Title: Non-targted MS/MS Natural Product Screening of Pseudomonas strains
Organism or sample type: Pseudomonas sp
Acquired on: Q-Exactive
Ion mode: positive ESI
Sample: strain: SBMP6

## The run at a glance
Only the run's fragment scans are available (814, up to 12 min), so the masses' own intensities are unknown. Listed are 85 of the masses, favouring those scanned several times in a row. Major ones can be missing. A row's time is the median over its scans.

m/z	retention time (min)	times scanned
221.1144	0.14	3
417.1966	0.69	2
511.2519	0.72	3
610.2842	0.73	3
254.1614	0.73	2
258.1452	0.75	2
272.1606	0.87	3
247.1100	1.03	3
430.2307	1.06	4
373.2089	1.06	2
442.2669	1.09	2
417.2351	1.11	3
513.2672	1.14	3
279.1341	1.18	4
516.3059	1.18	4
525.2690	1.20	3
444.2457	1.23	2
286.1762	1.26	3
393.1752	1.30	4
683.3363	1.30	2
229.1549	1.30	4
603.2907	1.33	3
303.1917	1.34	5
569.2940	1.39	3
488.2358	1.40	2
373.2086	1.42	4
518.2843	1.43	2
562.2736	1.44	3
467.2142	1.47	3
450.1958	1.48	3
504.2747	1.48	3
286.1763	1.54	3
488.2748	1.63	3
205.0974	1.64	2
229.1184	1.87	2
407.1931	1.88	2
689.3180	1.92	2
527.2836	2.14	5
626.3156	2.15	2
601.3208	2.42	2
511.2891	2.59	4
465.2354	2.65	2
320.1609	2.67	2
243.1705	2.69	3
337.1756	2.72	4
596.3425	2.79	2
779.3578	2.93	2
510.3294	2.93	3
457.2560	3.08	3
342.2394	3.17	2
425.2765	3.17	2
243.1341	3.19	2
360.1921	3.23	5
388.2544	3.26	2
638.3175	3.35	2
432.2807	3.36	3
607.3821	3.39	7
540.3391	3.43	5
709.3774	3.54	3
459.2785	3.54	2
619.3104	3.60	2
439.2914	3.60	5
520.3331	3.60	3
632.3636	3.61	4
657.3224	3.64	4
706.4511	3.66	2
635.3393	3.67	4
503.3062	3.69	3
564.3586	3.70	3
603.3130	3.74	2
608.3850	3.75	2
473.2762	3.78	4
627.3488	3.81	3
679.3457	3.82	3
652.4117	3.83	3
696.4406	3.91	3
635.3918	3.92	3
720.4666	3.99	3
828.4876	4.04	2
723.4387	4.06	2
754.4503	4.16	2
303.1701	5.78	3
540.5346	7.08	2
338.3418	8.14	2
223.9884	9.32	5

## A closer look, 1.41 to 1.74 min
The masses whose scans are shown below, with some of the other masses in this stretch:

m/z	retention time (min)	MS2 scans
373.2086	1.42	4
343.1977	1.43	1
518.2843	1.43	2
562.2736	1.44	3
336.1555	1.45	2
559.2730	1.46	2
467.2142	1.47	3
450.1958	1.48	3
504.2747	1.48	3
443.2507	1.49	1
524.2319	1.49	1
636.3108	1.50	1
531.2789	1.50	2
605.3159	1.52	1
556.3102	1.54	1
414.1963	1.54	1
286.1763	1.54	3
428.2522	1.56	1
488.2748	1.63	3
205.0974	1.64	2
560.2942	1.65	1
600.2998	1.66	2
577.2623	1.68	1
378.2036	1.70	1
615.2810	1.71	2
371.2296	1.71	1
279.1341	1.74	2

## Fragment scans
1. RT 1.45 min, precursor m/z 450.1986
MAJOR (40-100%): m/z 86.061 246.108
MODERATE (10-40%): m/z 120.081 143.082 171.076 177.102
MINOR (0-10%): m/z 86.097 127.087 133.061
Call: The ion is C20H28N5O7+.
Assigned peaks: m/z 86.061 C4H8NO+; m/z 120.081 C8H10N+; m/z 143.082 C6H11N2O2+; m/z 171.076 C7H11N2O3+; m/z 177.102 C10H13N2O+; m/z 246.108 C9H16N3O5+

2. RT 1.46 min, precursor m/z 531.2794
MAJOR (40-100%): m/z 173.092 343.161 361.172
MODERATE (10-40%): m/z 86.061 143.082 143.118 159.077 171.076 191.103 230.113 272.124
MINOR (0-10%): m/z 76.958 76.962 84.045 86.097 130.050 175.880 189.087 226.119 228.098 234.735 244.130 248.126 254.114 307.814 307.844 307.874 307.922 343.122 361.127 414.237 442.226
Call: C22H39N6O9+; most likely C22H38N6O9 as [M+H]+. No structure assigned. Likely class: Carboxylic acids and derivatives.
Assigned peaks: m/z 84.045 C4H6NO+; m/z 86.061 C4H8NO+; m/z 86.097 C5H12N+; m/z 143.082 C6H11N2O2+; m/z 143.118 C7H15N2O+; m/z 159.077 C6H11N2O3+; m/z 171.076 C7H11N2O3+; m/z 173.092 C7H13N2O3+; m/z 191.103 C7H15N2O4+; m/z 226.119 C10H16N3O3+; m/z 230.113 C9H16N3O4+; m/z 272.124 C11H18N3O5+; m/z 343.161 C14H23N4O6+ loss of C8H16N2O3; m/z 361.172 C14H25N4O7+ loss of C8H14N2O2

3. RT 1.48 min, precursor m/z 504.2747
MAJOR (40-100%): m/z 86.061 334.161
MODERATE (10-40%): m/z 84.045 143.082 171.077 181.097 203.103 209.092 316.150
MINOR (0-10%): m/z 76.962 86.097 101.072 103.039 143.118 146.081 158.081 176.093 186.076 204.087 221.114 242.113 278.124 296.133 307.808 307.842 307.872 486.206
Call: Small ions: 171.077 C7H11N2O3+, 158.081 C7H12NO3+, 143.082 C6H11N2O2+, 86.061 C4H8NO+, 84.045 C4H6NO+.

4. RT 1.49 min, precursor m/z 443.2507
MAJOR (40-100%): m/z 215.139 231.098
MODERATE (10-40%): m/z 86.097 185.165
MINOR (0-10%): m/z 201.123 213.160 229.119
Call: C20H35N4O7+; most likely C20H34N4O7 as [M+H]+. No structure assigned.
Assigned peaks: m/z 86.097 C5H12N+; m/z 185.165 C10H21N2O+; m/z 215.139 C10H19N2O3+; m/z 231.098 C9H15N2O5+
Candidates for C20H34N4O7 [M+H]+, with the chance of each: 0.07 CCC(C)C(N)C(=O)NC(C(=O)N1CCCC1C(=O)NC(CC(=O)O)C(=O)O)C(C)C (in silico); 0.06 CC(C)CC(N)C(=O)NC(C(=O)N1CCCC1C(=O)NC(CC(=O)O)C(=O)O)C(C)C (in silico); 0.87 none of these

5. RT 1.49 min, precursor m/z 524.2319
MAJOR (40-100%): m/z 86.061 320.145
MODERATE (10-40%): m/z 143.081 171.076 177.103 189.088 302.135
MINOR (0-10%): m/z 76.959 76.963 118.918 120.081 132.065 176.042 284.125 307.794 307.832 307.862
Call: Small ions: 171.076 C7H11N2O3+, 143.081 C6H11N2O2+, 120.081 C8H10N+, 86.061 C4H8NO+.

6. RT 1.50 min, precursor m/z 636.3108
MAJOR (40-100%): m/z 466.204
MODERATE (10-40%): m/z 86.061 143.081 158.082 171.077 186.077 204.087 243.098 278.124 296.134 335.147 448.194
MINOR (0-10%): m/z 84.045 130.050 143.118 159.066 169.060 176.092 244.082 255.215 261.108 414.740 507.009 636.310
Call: Small ions: 171.077 C7H11N2O3+, 159.066 C8H7N4+, 158.082 C7H12NO3+, 143.118 C7H15N2O+, 143.081 C6H11N2O2+.

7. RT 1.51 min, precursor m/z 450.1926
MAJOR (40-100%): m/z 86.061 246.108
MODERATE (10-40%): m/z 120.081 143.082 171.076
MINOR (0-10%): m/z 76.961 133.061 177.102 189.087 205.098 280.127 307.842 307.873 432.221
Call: Small ions: 171.076 C7H11N2O3+, 143.082 C6H11N2O2+, 120.081 C8H10N+, 86.061 C4H8NO+.

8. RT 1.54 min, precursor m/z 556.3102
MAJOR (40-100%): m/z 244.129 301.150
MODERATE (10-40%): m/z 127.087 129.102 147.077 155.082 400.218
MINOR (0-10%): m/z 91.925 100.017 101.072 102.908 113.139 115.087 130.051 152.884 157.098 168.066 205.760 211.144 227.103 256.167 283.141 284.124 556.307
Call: C24H42N7O8+; most likely C24H41N7O8 as [M+H]+. No structure assigned.
Assigned peaks: m/z 101.072 C4H9N2O+; m/z 127.087 C6H11N2O+; m/z 129.102 C6H13N2O+; m/z 130.051 C5H8NO3+; m/z 147.077 C5H11N2O3+; m/z 155.082 C7H11N2O2+; m/z 157.098 C7H13N2O2+; m/z 211.144 C11H19N2O2+; m/z 227.103 C10H15N2O4+; m/z 244.129 C10H18N3O4+; m/z 556.307 precursor

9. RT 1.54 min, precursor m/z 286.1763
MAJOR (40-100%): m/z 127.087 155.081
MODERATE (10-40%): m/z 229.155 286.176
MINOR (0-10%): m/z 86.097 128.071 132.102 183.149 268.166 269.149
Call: C13H24N3O4+; most likely C13H23N3O4 as [M+H]+. No structure assigned. Likely class: Polypeptides.
Assigned peaks: m/z 86.097 C5H12N+; m/z 127.087 C6H11N2O+ loss of C7H13NO3; m/z 155.081 C7H11N2O2+ loss of C6H13NO2; m/z 229.155 C11H21N2O3+ loss of C2H3NO; m/z 269.149 C13H21N2O4+ loss of NH3; m/z 286.176 precursor
Candidates for C13H23N3O4 [M+H]+, with the chance of each: 0.23 Gly-Pro-Leu, CC(C)CC(NC(=O)C1CCCN1C(=O)CN)C(=O)O; 0.19 Gly-Pro-Ile, CCC(C)C(NC(=O)C1CCCN1C(=O)CN)C(=O)O; 0.58 none of these

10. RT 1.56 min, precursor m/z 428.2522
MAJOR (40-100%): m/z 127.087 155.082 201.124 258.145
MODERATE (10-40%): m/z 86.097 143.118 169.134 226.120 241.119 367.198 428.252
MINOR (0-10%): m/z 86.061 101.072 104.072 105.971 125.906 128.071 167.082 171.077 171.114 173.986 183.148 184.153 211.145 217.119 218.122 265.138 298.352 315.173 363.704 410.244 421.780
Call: Small ions: 171.077 C7H11N2O3+, 169.134 C9H17N2O+, 167.082 C8H11N2O2+, 155.082 C7H11N2O2+, 143.118 C7H15N2O+, 127.087 C6H11N2O+.

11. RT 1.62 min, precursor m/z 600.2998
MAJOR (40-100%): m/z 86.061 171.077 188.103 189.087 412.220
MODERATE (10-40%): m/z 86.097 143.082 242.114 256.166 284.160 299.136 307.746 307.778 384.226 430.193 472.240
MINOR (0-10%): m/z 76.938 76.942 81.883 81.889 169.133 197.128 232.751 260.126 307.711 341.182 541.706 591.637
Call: C25H42N7O10+; most likely C25H41N7O10 as [M+H]+. No structure assigned.
Assigned peaks: m/z 86.061 C4H8NO+; m/z 86.097 C5H12N+; m/z 143.082 C6H11N2O2+; m/z 169.133 C9H17N2O+; m/z 171.077 C7H11N2O3+; m/z 188.103 C7H14N3O3+; m/z 189.087 C7H13N2O4+; m/z 197.128 C10H17N2O2+; m/z 242.114 C10H16N3O4+; m/z 256.166 C12H22N3O3+; m/z 260.126 C11H14N7O+; m/z 284.160 C11H20N6O3+•; m/z 299.136 C12H19N4O5+; m/z 341.182 C15H25N4O5+; m/z 472.240 C20H34N5O8+ loss of C5H8N2O2

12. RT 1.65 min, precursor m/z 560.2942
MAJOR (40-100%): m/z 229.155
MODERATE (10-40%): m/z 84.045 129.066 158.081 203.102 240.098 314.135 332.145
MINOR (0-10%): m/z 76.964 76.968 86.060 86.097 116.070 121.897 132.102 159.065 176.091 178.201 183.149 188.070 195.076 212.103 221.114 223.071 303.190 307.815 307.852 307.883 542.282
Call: Small ions: 158.081 C7H12NO3+, 129.066 C5H9N2O2+, 84.045 C4H6NO+. Commonly read as 84.045 (glutamate or glutamine fragment), though other structures fit.

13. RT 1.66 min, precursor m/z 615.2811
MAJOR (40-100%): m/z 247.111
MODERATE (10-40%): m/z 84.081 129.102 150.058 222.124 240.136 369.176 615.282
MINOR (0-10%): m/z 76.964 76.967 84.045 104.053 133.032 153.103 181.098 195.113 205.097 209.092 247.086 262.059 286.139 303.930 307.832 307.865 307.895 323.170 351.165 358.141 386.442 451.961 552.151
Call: C26H43N6O9S+; most likely C26H42N6O9S as [M+H]+. No structure assigned.
Assigned peaks: m/z 84.081 C5H10N+; m/z 129.102 C6H13N2O+; m/z 150.058 C5H12NO2S+; m/z 181.098 C9H13N2O2+; m/z 195.113 C10H15N2O2+; m/z 205.097 C11H13N2O2+; m/z 209.092 C10H13N2O3+; m/z 222.124 C11H16N3O2+; m/z 240.136 C13H20O4+•; m/z 247.111 C10H19N2O3S+; m/z 323.170 C14H27O8+; m/z 351.165 C15H27O9+; m/z 615.282 precursor
Candidates for C26H42N6O9S [M+H]+, with the chance of each: 0.23 CSCCC(NC(=O)C1CCCN1C(=O)C(CCC(=O)O)NC(=O)C(CCCCN)NC(=O)C1CCC(=O)N1)C(=O)O (in silico); 0.77 none of these

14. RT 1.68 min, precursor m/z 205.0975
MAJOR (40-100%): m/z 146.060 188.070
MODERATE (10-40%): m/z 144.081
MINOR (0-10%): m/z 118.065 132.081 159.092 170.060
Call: Putatively Tryptophan (C11H12N2O2, [M+H]+): NC(Cc1c[nH]c2ccccc12)C(=O)O Could also be O=C(O)CNCc1c[nH]c2ccccc12. Belongs to Organoheterocyclic compounds / Indoles and derivatives.
Assigned peaks: m/z 118.065 C8H8N+ loss of C3H5NO2; m/z 132.081 C9H10N+ loss of C2H3NO2; m/z 144.081 C10H10N+ loss of CH3NO2; m/z 146.060 C9H8NO+ loss of C2H5NO; m/z 159.092 C10H11N2+ loss of CH2O2; m/z 170.060 C11H8NO+ loss of H2O + NH3; m/z 188.070 C11H10NO2+ loss of NH3

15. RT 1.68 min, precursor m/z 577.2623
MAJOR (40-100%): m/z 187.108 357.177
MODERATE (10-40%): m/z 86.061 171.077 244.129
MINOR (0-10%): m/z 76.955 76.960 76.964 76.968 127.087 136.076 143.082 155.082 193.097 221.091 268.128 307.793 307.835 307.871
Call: C26H37N6O9+; most likely C26H36N6O9 as [M+H]+. No structure assigned. Likely class: Carboxylic acids and derivatives.
Assigned peaks: m/z 86.061 C4H8NO+; m/z 127.087 C6H11N2O+; m/z 136.076 C8H10NO+; m/z 143.082 C6H11N2O2+; m/z 155.082 C7H11N2O2+; m/z 171.077 C7H11N2O3+; m/z 187.108 C8H15N2O3+; m/z 193.097 C10H13N2O2+; m/z 244.129 C10H18N3O4+; m/z 357.177 C15H25N4O6+
Candidates for C26H36N6O9 [M+H]+, with the chance of each: 0.16 CC(NC(=O)C1CCCN1C(=O)CNC(=O)C1CC(O)CN1C(=O)C(Cc1ccc(O)cc1)NC(=O)CN)C(=O)O (in silico); 0.84 none of these

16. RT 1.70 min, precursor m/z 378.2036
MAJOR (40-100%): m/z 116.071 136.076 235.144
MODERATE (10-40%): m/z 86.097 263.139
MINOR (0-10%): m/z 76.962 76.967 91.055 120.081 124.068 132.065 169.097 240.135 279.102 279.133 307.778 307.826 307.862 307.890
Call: C19H28N3O5+; most likely C19H27N3O5 as [M+H]+. No structure assigned.
Assigned peaks: m/z 86.097 C5H12N+; m/z 116.071 C5H10NO2+; m/z 136.076 C8H10NO+; m/z 235.144 C13H19N2O2+ loss of C6H9NO3; m/z 240.135 C11H18N3O3+ loss of C8H10O2; m/z 263.139 C14H19N2O3+ loss of C5H9NO2
Candidates for C19H27N3O5 [M+H]+, with the chance of each: 0.27 Val-Tyr-Pro, CC(C)C(N)C(=O)NC(Cc1ccc(O)cc1)C(=O)N1CCCC1C(=O)O; 0.20 Tyr-Val-Pro, CC(C)C(NC(=O)C(N)Cc1ccc(O)cc1)C(=O)N1CCCC1C(=O)O; 0.53 none of these

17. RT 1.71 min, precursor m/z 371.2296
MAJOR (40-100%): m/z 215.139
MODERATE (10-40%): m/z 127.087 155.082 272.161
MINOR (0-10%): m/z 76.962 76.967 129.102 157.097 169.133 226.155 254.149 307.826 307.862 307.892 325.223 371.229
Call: C17H31N4O5+; most likely C17H30N4O5 as [M+H]+. No structure assigned.
Assigned peaks: m/z 127.087 C6H11N2O+; m/z 155.082 C7H11N2O2+; m/z 157.097 C7H13N2O2+; m/z 169.133 C9H17N2O+; m/z 215.139 C10H19N2O3+ loss of C7H12N2O2; m/z 272.161 C12H22N3O4+ loss of C5H9NO; m/z 371.229 precursor
Candidates for C17H30N4O5 [M+H]+, with the chance of each: 0.22 CC(C)C(N)C(=O)NCC(=O)N1CCCC1C(=O)NC(C(=O)O)C(C)C (in silico); 0.78 none of these

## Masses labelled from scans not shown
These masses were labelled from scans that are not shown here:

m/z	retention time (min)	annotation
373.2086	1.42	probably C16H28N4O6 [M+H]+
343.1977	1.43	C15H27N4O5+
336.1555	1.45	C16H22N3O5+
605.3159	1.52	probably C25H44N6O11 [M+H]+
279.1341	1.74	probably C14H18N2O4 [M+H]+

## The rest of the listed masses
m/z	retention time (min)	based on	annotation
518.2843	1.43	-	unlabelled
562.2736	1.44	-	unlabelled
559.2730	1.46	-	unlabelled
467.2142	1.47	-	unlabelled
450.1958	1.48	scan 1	C20H28N5O7+
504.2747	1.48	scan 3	unlabelled
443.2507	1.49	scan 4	probably C20H34N4O7 [M+H]+
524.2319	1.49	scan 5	unlabelled
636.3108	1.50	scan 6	unlabelled
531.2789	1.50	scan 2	probably C22H38N6O9 [M+H]+
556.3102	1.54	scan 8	probably C24H41N7O8 [M+H]+
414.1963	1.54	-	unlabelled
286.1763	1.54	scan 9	probably C13H23N3O4 [M+H]+
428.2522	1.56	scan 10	unlabelled
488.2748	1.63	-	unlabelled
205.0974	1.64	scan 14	putatively Tryptophan or an isomer, C11H12N2O2 [M+H]+
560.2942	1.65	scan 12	unlabelled
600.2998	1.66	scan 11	probably C25H41N7O10 [M+H]+
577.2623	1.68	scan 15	probably C26H36N6O9 [M+H]+
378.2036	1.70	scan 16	probably C19H27N3O5 [M+H]+
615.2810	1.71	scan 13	probably C26H42N6O9S [M+H]+
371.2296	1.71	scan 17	probably C17H30N4O5 [M+H]+